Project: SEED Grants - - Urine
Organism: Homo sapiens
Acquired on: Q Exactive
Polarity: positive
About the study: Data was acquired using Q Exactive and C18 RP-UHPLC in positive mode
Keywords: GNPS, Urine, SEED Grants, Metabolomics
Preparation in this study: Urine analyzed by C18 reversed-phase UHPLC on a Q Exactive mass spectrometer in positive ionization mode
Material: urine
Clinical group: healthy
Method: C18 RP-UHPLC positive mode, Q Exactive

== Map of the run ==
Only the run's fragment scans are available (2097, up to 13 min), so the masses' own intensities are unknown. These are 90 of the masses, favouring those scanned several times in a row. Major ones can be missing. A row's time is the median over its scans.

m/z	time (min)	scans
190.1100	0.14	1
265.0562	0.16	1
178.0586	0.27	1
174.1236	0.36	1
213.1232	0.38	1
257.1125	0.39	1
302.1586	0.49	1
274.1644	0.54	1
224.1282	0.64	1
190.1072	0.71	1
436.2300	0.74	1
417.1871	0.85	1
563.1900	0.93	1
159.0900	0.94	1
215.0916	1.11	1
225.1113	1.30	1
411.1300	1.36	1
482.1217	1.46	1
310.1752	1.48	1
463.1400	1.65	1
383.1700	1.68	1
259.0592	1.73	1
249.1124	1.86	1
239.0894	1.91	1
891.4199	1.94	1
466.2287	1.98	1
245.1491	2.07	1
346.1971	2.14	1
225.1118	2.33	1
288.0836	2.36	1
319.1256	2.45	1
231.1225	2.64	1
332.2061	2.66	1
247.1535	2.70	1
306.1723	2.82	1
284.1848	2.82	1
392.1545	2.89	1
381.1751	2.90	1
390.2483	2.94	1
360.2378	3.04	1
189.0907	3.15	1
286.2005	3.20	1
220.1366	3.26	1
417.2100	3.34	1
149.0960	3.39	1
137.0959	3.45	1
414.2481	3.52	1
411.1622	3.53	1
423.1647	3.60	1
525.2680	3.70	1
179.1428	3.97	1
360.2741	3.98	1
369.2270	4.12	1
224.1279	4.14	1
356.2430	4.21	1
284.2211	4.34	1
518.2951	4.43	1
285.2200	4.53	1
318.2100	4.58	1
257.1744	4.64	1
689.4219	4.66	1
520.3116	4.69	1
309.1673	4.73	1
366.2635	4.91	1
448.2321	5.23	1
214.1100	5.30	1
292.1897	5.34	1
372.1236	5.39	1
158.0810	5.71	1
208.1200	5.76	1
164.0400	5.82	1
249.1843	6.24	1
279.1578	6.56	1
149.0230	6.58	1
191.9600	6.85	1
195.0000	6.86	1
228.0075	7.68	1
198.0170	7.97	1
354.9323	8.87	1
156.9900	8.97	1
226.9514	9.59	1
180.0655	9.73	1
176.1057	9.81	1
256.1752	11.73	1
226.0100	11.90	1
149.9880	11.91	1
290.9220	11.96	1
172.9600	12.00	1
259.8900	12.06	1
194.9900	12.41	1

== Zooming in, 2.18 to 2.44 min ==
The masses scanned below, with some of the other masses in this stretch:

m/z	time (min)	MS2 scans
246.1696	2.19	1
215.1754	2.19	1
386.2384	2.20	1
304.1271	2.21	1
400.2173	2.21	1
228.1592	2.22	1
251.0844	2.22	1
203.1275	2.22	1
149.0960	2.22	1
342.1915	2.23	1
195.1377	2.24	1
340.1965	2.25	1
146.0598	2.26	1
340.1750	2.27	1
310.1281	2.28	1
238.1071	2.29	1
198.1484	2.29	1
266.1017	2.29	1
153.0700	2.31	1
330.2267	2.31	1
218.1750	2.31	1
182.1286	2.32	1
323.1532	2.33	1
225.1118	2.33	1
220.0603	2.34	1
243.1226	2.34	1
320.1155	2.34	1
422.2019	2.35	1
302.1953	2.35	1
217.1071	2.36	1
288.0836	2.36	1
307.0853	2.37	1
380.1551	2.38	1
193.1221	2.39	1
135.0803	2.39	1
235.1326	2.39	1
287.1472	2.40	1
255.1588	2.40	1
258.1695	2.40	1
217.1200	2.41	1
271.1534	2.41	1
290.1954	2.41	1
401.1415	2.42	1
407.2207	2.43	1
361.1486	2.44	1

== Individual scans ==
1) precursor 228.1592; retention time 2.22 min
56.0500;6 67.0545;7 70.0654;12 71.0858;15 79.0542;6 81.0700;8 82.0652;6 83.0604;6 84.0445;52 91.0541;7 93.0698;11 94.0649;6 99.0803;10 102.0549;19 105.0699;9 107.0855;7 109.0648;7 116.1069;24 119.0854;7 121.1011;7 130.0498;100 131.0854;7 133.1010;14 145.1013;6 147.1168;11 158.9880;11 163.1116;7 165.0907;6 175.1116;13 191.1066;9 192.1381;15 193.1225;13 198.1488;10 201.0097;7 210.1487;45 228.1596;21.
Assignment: The ion is C12H22NO3+. (p = 1.00).
Fragment ions:
228.1596 = precursor
210.1487 = C12H20NO2+ (H2O lost)
198.1488 = C11H20NO2+ (CH2O lost)
193.1225 = C12H17O2+ (H2O + NH3 lost)
192.1381 = C12H18NO+ (2 H2O lost)
175.1116 = C12H15O+ (2 H2O + NH3 lost)
165.0907 = C10H13O2+
163.1116 = C11H15O+
147.1168 = C11H15+
145.1013 = C11H13+
133.1010 = C10H13+
131.0854 = C10H11+
130.0498 = C5H8NO3+ (C7H14 lost)
121.1011 = C9H13+
119.0854 = C9H11+
116.1069 = C6H14NO+
109.0648 = C7H9O+
107.0855 = C8H11+
105.0699 = C8H9+
102.0549 = C4H8NO2+
99.0803 = C6H11O+
94.0649 = C6H8N+
93.0698 = C7H9+
91.0541 = C7H7+
84.0445 = C4H6NO+
82.0652 = C5H8N+
81.0700 = C6H9+
79.0542 = C6H7+
71.0858 = C5H11+
70.0654 = C4H8N+
67.0545 = C5H7+
56.0500 = C3H6N+

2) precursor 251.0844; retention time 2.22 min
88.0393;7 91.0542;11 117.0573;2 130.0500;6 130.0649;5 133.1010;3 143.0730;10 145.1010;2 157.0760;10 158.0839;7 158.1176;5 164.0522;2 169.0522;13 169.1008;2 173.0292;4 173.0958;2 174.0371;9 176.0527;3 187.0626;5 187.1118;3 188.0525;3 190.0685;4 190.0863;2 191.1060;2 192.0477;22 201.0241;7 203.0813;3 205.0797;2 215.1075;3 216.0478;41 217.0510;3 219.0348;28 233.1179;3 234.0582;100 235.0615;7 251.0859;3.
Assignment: C12H15N2O2S+; most likely C12H14N2O2S as [M+H]+. No structure assigned. (p = 1.00).
Fragment ions:
251.0859 = precursor
234.0582 = C12H12NO2S+ (NH3 lost)
219.0348 = C11H9NO2S+•
216.0478 = C12H10NOS+ (H2O + NH3 lost)
192.0477 = C10H10NOS+ (C2H5NO lost)
190.0685 = C11H12NS+ (CH3NO2 lost)
174.0371 = C10H8NS+ (C2H7NO2 lost)
169.0522 = C11H7NO+•
157.0760 = C10H9N2+ (C2H6O2S lost)
130.0649 = C9H8N+
91.0542 = C7H7+
88.0393 = C3H6NO2+
Ranked candidates for C12H14N2O2S [M+H]+:
CSc1[nH]c2ccccc2c1CC(N)C(=O)O (in silico) (18%)
not listed (82%)

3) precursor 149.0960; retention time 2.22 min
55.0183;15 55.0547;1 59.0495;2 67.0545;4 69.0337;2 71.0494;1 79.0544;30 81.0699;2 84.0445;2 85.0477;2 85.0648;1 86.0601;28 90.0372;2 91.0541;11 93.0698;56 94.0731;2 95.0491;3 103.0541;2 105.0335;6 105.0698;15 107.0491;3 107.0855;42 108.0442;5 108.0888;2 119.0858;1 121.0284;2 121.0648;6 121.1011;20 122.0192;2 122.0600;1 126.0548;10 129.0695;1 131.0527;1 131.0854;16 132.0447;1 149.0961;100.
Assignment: The ion is C10H13O+. (p = 1.00).
Fragment ions:
149.0961 = precursor
131.0854 = C10H11+ (H2O lost)
121.1011 = C9H13+ (CO lost)
121.0648 = C8H9O+ (C2H4 lost)
107.0855 = C8H11+ (C2H2O lost)
107.0491 = C7H7O+ (C3H6 lost)
105.0698 = C8H9+ (C2H4O lost)
105.0335 = C7H5O+ (C3H8 lost)
95.0491 = C6H7O+ (C4H6 lost)
93.0698 = C7H9+ (C3H4O lost)
91.0541 = C7H7+ (C3H6O lost)
79.0544 = C6H7+ (C4H6O lost)
67.0545 = C5H7+ (C5H6O lost)
55.0183 = C3H3O+ (C7H10 lost)

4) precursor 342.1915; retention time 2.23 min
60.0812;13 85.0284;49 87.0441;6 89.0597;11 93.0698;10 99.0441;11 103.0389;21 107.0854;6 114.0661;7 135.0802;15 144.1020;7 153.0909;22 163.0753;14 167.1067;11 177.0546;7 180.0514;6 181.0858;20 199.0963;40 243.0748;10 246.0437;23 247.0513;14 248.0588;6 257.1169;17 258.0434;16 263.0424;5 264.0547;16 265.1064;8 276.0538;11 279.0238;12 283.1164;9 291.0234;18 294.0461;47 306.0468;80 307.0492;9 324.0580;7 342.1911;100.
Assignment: CAR 10:3;O2, C17H27NO6, [M+H]+; acylcarnitine by its class-specific fragments.
Fragment ions:
342.1911 = precursor
283.1164 = C14H19O6+ (C3H9N lost)
265.1064 = C14H17O5+
257.1169 = C16H17O3+
243.0748 = C10H13NO6+•
199.0963 = C10H15O4+
181.0858 = C10H13O3+
177.0546 = C10H9O3+
167.1067 = C10H15O2+
163.0753 = C10H11O2+
153.0909 = C9H13O2+
144.1020 = C7H14NO2+
135.0802 = C9H11O+
107.0854 = C8H11+
103.0389 = C4H7O3+
99.0441 = C5H7O2+
93.0698 = C7H9+
89.0597 = C4H9O2+
87.0441 = C4H7O2+
85.0284 = C4H5O2+
60.0812 = C3H10N+

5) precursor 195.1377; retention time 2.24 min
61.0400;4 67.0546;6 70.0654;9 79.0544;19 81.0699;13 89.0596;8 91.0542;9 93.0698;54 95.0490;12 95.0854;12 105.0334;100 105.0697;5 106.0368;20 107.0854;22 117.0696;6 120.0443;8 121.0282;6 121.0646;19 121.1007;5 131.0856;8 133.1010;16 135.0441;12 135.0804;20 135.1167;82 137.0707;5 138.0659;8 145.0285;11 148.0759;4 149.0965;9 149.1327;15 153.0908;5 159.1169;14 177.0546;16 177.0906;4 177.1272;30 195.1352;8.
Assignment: The ion is C12H19O2+. (p = 1.00).
Fragment ions:
177.1272 = C12H17O+ (H2O lost)
159.1169 = C12H15+ (2 H2O lost)
153.0908 = C9H13O2+ (C3H6 lost)
149.1327 = C11H17+ (CH2O2 lost)
149.0965 = C10H13O+ (C2H6O lost)
135.1167 = C10H15+ (C2H4O2 lost)
135.0804 = C9H11O+ (C3H8O lost)
133.1010 = C10H13+ (C2H6O2 lost)
131.0856 = C10H11+
121.1007 = C9H13+ (C3H6O2 lost)
121.0646 = C8H9O+ (C4H10O lost)
117.0696 = C9H9+
107.0854 = C8H11+ (C4H8O2 lost)
105.0697 = C8H9+ (C4H10O2 lost)
105.0334 = C7H5O+
95.0854 = C7H11+
95.0490 = C6H7O+
93.0698 = C7H9+
91.0542 = C7H7+
81.0699 = C6H9+
79.0544 = C6H7+
67.0546 = C5H7+

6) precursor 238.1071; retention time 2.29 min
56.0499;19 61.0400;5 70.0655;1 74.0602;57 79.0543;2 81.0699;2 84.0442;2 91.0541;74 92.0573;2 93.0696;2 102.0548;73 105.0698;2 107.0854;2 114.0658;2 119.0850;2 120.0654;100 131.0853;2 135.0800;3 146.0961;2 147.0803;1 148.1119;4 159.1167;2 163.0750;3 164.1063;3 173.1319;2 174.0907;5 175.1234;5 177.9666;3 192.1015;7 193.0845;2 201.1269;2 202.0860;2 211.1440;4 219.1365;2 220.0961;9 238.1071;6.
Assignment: Level 2: C12H15NO4 | [M+H]+ | CC(O)C(NC(=O)Cc1ccccc1)C(=O)O.
Fragment ions:
238.1071 = precursor
220.0961 = C12H14NO3+ (H2O lost)
202.0860 = C12H12NO2+ (2 H2O lost)
192.1015 = C11H14NO2+ (CH2O2 lost)
174.0907 = C11H12NO+ (CH2O2 + H2O lost)
120.0654 = C4H10NO3+ (piece *NC(C(=O)O)C(C)O)
102.0548 = C4H8NO2+
91.0541 = C7H7+ benzyl/tropylium
84.0442 = C4H6NO+
74.0602 = C3H8NO+
56.0499 = C3H6N+

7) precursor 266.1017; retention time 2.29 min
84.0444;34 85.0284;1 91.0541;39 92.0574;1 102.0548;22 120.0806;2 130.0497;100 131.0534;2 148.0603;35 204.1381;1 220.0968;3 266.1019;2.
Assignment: Putatively N-Phenylacetylglutamic acid (C13H15NO5, [M+H]+): O=C(O)CCC(NC(=O)Cc1ccccc1)C(=O)O. Compound class: Carboxylic acids and derivatives.
Fragment ions:
266.1019 = precursor
220.0968 = C12H14NO3+ (CH2O2 lost)
148.0603 = C5H10NO4+ (piece *NC(CCC(=O)O)C(=O)O)
130.0497 = C5H8NO3+
102.0548 = C4H8NO2+
91.0541 = C7H7+ benzyl/tropylium
85.0284 = C4H5O2+
84.0444 = C4H6NO+

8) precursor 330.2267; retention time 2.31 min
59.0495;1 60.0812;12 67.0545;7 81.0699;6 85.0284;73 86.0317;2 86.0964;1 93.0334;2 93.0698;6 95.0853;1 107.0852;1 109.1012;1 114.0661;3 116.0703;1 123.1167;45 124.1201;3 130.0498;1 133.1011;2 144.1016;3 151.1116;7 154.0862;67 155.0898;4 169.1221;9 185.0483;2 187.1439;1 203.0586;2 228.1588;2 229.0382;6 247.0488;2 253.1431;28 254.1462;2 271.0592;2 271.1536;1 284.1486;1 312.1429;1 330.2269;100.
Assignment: CAR 10:1;O, C17H31NO5, [M+H]+; acylcarnitine by its class-specific fragments.
Fragment ions:
330.2269 = precursor
253.1431 = C14H21O4+
169.1221 = C10H17O2+
154.0862 = C8H12NO2+
151.1116 = C10H15O+
123.1167 = C9H15+
93.0698 = C7H9+
85.0284 = C4H5O2+
81.0699 = C6H9+
67.0545 = C5H7+
60.0812 = C3H10N+

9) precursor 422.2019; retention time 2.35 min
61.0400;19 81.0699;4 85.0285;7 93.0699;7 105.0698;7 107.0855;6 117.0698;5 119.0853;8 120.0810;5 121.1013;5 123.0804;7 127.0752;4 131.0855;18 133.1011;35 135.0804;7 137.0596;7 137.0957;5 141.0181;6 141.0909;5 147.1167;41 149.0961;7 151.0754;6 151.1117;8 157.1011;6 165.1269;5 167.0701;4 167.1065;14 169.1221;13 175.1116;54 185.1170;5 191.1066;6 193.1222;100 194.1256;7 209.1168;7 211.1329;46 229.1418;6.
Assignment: C18H32NO10+; most likely C18H28O10 as [M+NH4]+. No structure assigned. (p = 0.94).
Fragment ions:
211.1329 = C12H19O3+
209.1168 = C12H17O3+
193.1222 = C12H17O2+
191.1066 = C12H15O2+
185.1170 = C10H17O3+
175.1116 = C12H15O+
169.1221 = C10H17O2+
167.1065 = C10H15O2+
167.0701 = C9H11O3+
165.1269 = C11H17O+
157.1011 = C12H13+
151.1117 = C10H15O+
151.0754 = C9H11O2+
149.0961 = C10H13O+
147.1167 = C11H15+
141.0909 = C8H13O2+
141.0181 = C6H5O4+
137.0957 = C9H13O+
137.0596 = C8H9O2+
135.0804 = C9H11O+
133.1011 = C10H13+
131.0855 = C10H11+
127.0752 = C7H11O2+
123.0804 = C8H11O+
121.1013 = C9H13+
119.0853 = C9H11+
117.0698 = C9H9+
107.0855 = C8H11+
105.0698 = C8H9+
93.0699 = C7H9+
85.0285 = C4H5O2+
81.0699 = C6H9+

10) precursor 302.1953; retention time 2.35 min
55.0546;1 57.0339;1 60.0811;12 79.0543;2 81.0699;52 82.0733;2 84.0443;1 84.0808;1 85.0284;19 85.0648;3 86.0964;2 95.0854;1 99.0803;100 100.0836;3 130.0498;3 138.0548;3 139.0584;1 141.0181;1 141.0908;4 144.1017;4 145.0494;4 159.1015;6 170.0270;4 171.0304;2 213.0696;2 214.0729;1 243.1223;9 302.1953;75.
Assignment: C15H28NO5+; most likely C15H27NO5 as [M+H]+. No structure assigned. (p = 0.93).
Fragment ions:
302.1953 = precursor
243.1223 = C12H19O5+ (C3H9N lost)
159.1015 = C8H15O3+
144.1017 = C7H14NO2+
99.0803 = C6H11O+
85.0284 = C4H5O2+
81.0699 = C6H9+
60.0811 = C3H10N+
Ranked candidates for C15H27NO5 [M+H]+:
CC1CCCC(CC(=O)OC(CC(=O)[O-])C[N+](C)(C)C)O1 (in silico) (12%)
CCC1CCC(CC(=O)OC(CC(=O)[O-])C[N+](C)(C)C)O1 (in silico) (3%)
not listed (85%)

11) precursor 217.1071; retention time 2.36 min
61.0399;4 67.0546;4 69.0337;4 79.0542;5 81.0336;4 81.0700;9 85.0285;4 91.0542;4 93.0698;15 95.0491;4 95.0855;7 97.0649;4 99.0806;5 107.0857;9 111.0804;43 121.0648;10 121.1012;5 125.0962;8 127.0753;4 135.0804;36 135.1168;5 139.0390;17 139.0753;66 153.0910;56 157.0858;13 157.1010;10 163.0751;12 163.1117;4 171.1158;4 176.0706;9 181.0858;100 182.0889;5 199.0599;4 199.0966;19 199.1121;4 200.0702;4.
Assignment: The ion is C10H17O5+. (p = 1.00).
Fragment ions:
199.0966 = C10H15O4+ (H2O lost)
181.0858 = C10H13O3+ (2 H2O lost)
163.0751 = C10H11O2+ (3 H2O lost)
157.0858 = C8H13O3+ (C2H4O2 lost)
153.0910 = C9H13O2+ (CH2O2 + H2O lost)
139.0753 = C8H11O2+ (C2H6O3 lost)
139.0390 = C7H7O3+
135.0804 = C9H11O+
125.0962 = C8H13O+ (C2H4O4 lost)
121.1012 = C9H13+ (CH4O5 lost)
121.0648 = C8H9O+
111.0804 = C7H11O+
107.0857 = C8H11+
99.0806 = C6H11O+
95.0855 = C7H11+
93.0698 = C7H9+
81.0700 = C6H9+
79.0542 = C6H7+

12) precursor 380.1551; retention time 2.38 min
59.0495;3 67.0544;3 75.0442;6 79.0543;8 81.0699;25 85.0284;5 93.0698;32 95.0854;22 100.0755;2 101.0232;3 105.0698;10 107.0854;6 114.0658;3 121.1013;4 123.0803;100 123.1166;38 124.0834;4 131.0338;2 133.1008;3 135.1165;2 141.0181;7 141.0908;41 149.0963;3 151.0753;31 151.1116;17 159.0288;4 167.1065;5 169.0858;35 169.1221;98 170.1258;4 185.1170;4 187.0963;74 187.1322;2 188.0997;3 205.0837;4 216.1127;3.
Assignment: C15H26NO10+; most likely C15H22O10 as [M+NH4]+. No structure assigned. (p = 0.88).
Fragment ions:
187.0963 = C9H15O4+
185.1170 = C10H17O3+
169.1221 = C10H17O2+
169.0858 = C9H13O3+
167.1065 = C10H15O2+
151.1116 = C10H15O+
151.0753 = C9H11O2+
141.0908 = C8H13O2+
141.0181 = C6H5O4+
123.1166 = C9H15+
123.0803 = C8H11O+
107.0854 = C8H11+
105.0698 = C8H9+
95.0854 = C7H11+
93.0698 = C7H9+
85.0284 = C4H5O2+
81.0699 = C6H9+
79.0543 = C6H7+
75.0442 = C3H7O2+

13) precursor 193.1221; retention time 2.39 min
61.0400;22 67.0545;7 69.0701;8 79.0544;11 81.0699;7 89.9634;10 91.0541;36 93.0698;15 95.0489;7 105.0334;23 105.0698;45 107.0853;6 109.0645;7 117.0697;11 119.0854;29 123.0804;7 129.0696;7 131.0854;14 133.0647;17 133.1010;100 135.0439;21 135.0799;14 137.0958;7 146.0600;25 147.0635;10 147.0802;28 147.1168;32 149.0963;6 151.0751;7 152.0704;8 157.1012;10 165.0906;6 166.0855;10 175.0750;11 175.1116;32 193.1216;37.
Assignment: The ion is C12H17O2+. (p = 1.00).
Fragment ions:
193.1216 = precursor
175.1116 = C12H15O+ (H2O lost)
165.0906 = C10H13O2+ (C2H4 lost)
157.1012 = C12H13+ (2 H2O lost)
151.0751 = C9H11O2+ (C3H6 lost)
149.0963 = C10H13O+ (C2H4O lost)
147.1168 = C11H15+ (CH2O2 lost)
147.0802 = C10H11O+ (C2H6O lost)
137.0958 = C9H13O+ (C3H4O lost)
135.0799 = C9H11O+ (C3H6O lost)
135.0439 = C8H7O2+ (C4H10 lost)
133.1010 = C10H13+ (C2H4O2 lost)
133.0647 = C9H9O+ (C3H8O lost)
131.0854 = C10H11+ (C2H6O2 lost)
129.0696 = C10H9+
123.0804 = C8H11O+ (C4H6O lost)
119.0854 = C9H11+ (C3H6O2 lost)
117.0697 = C9H9+ (C3H8O2 lost)
109.0645 = C7H9O+ (C5H8O lost)
107.0853 = C8H11+ (C4H6O2 lost)
105.0698 = C8H9+ (C4H8O2 lost)
105.0334 = C7H5O+ (C5H12O lost)
95.0489 = C6H7O+ (C6H10O lost)
93.0698 = C7H9+
91.0541 = C7H7+
81.0699 = C6H9+
79.0544 = C6H7+
69.0701 = C5H9+
67.0545 = C5H7+

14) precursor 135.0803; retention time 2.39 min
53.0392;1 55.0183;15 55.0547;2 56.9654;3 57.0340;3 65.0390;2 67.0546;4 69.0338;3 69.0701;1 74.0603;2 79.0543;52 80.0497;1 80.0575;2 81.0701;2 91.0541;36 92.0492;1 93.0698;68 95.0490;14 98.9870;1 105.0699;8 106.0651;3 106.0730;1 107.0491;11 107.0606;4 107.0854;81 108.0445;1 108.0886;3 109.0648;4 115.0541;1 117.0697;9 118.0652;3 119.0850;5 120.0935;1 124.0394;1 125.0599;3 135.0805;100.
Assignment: The ion is C9H11O+. (p = 1.00).
Fragment ions:
135.0805 = precursor
117.0697 = C9H9+ (H2O lost)
109.0648 = C7H9O+ (C2H2 lost)
107.0854 = C8H11+ (CO lost)
107.0491 = C7H7O+ (C2H4 lost)
105.0699 = C8H9+ (CH2O lost)
95.0490 = C6H7O+ (C3H4 lost)
93.0698 = C7H9+ (C2H2O lost)
91.0541 = C7H7+ (C2H4O lost)
79.0543 = C6H7+ (C3H4O lost)
67.0546 = C5H7+ (C4H4O lost)
57.0340 = C3H5O+ (C6H6 lost)
55.0183 = C3H3O+ (C6H8 lost)

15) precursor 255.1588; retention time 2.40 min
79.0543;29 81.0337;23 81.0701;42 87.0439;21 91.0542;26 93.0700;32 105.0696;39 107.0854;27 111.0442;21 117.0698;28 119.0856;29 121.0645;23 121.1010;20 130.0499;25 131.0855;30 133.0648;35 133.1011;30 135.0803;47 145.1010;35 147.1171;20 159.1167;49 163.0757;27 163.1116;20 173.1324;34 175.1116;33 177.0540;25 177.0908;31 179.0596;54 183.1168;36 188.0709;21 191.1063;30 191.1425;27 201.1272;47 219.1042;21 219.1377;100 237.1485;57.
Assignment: C14H23O4+; most likely C14H22O4 as [M+H]+. No structure assigned. (p = 0.96).
Fragment ions:
237.1485 = C14H21O3+ (H2O lost)
219.1377 = C14H19O2+ (2 H2O lost)
201.1272 = C14H17O+ (3 H2O lost)
191.1425 = C13H19O+ (CH2O2 + H2O lost)
191.1063 = C12H15O2+
183.1168 = C14H15+
177.0908 = C11H13O2+
175.1116 = C12H15O+
173.1324 = C13H17+
163.1116 = C11H15O+ (C3H8O3 lost)
159.1167 = C12H15+
147.1171 = C11H15+
145.1010 = C11H13+
135.0803 = C9H11O+
133.1011 = C10H13+
133.0648 = C9H9O+
131.0855 = C10H11+
121.1010 = C9H13+
121.0645 = C8H9O+
119.0856 = C9H11+
117.0698 = C9H9+
111.0442 = C6H7O2+
107.0854 = C8H11+
105.0696 = C8H9+
93.0700 = C7H9+
91.0542 = C7H7+
87.0439 = C4H7O2+
81.0701 = C6H9+
81.0337 = C5H5O+
79.0543 = C6H7+

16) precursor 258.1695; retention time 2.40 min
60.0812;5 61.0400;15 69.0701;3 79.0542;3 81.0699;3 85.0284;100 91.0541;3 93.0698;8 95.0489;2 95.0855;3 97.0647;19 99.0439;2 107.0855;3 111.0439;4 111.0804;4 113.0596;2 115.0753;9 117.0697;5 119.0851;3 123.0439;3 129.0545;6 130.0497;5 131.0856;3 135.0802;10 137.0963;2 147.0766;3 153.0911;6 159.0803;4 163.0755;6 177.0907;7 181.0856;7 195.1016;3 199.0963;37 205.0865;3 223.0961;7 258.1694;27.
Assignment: [M+H]+ of CAR 6:1, C13H23NO4 (rule-based lipid annotation). The chain is known only by its carbons and double bonds.
Fragment ions:
258.1694 = precursor
199.0963 = C10H15O4+ (C3H9N lost)
181.0856 = C10H13O3+
177.0907 = C11H13O2+
163.0755 = C10H11O2+
159.0803 = C11H11O+
153.0911 = C9H13O2+
135.0802 = C9H11O+
130.0497 = C5H8NO3+
129.0545 = C6H9O3+
117.0697 = C9H9+
115.0753 = C6H11O2+
97.0647 = C6H9O+
93.0698 = C7H9+
85.0284 = C4H5O2+
60.0812 = C3H10N+

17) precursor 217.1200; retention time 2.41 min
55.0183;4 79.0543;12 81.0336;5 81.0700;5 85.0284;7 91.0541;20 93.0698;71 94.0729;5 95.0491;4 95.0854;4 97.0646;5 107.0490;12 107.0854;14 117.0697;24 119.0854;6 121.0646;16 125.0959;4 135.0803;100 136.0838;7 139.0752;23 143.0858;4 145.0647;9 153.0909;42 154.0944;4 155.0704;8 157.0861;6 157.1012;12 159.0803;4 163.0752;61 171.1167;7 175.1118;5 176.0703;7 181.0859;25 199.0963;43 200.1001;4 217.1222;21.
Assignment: Fragments with one fitting formula: 157.0861 C8H13O3+, 155.0704 C8H11O3+, 135.0803 C9H11O+, 119.0854 C9H11+, 107.0854 C8H11+, 107.0490 C7H7O+, 97.0646 C6H9O+, 93.0698 C7H9+, 91.0541 C7H7+, 85.0284 C4H5O2+, 81.0700 C6H9+, 81.0336 C5H5O+, 79.0543 C6H7+. No confident formula. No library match.

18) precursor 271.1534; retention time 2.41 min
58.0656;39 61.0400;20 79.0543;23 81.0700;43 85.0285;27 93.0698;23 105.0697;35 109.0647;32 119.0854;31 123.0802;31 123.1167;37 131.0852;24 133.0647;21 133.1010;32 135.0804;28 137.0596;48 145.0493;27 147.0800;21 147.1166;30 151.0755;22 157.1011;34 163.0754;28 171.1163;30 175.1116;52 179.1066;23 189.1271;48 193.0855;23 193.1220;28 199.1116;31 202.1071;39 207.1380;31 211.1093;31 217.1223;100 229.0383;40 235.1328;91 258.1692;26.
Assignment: C14H23O5+; most likely C14H22O5 as [M+H]+. No structure assigned. (p = 0.96).
Fragment ions:
235.1328 = C14H19O3+ (2 H2O lost)
217.1223 = C14H17O2+ (3 H2O lost)
207.1380 = C13H19O2+ (CH2O2 + H2O lost)
199.1116 = C14H15O+
193.1220 = C12H17O2+ (C2H6O3 lost)
193.0855 = C11H13O3+
189.1271 = C13H17O+
179.1066 = C11H15O2+ (C3H8O3 lost)
175.1116 = C12H15O+
171.1163 = C13H15+
157.1011 = C12H13+
151.0755 = C9H11O2+
147.1166 = C11H15+
147.0800 = C10H11O+
145.0493 = C6H9O4+
137.0596 = C8H9O2+
135.0804 = C9H11O+
133.1010 = C10H13+
133.0647 = C9H9O+
131.0852 = C10H11+
123.1167 = C9H15+
123.0802 = C8H11O+
119.0854 = C9H11+
109.0647 = C7H9O+
105.0697 = C8H9+
93.0698 = C7H9+
85.0285 = C4H5O2+
81.0700 = C6H9+
79.0543 = C6H7+

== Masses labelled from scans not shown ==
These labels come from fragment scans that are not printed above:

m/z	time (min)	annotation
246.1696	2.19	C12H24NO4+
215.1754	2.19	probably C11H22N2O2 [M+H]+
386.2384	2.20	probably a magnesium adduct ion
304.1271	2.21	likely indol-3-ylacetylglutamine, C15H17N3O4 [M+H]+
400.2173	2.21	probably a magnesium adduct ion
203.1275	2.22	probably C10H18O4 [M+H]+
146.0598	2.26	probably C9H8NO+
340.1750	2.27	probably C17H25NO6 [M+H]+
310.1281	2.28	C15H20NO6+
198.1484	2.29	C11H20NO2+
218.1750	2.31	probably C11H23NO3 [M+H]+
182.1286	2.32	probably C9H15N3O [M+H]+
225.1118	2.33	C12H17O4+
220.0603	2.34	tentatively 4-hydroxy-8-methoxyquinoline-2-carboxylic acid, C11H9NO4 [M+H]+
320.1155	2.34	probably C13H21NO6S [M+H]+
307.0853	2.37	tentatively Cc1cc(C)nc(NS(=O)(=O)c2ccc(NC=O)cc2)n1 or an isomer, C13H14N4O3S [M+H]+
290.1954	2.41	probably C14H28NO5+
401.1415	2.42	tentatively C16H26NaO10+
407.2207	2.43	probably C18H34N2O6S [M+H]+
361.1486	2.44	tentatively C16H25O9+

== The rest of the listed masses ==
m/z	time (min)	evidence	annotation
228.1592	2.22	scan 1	C12H22NO3+
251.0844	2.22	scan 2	probably C12H14N2O2S [M+H]+
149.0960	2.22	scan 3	C10H13O+
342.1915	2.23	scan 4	CAR 10:3;O2, C17H27NO6 [M+H]+
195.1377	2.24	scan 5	C12H19O2+
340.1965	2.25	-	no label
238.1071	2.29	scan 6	putatively CC(O)C(NC(=O)Cc1ccccc1)C(=O)O, C12H15NO4 [M+H]+
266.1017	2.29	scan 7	putatively N-Phenylacetylglutamic acid, C13H15NO5 [M+H]+
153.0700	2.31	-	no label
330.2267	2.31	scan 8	CAR 10:1;O, C17H31NO5 [M+H]+
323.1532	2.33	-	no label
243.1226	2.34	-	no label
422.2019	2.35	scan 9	probably C18H28O10 [M+NH4]+
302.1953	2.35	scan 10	probably C15H27NO5 [M+H]+
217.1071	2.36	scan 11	C10H17O5+
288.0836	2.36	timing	probably [M+Na]+ of the molecule that gives 266.1017 (putatively N-Phenylacetylglutamic acid)
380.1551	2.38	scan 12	probably C15H22O10 [M+NH4]+
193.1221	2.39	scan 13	C12H17O2+
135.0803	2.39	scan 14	C9H11O+
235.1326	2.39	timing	probably [M+H-2H2O]+ of the molecule that gives 271.1534 (C14H22O5)
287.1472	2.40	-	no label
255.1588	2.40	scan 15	probably C14H22O4 [M+H]+
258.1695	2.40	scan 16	CAR 6:1, C13H23NO4 [M+H]+
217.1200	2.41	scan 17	no label
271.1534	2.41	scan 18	probably C14H22O5 [M+H]+

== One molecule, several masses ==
- At 2.29 min, 2 masses probably come from one molecule, putatively N-Phenylacetylglutamic acid (C13H15NO5): 266.1017 [M+H]+ and 288.0836 [M+Na]+.
- At 2.41 min, 2 masses probably come from one molecule, C14H22O5: 271.1534 [M+H]+ and 235.1326 [M+H-2H2O]+.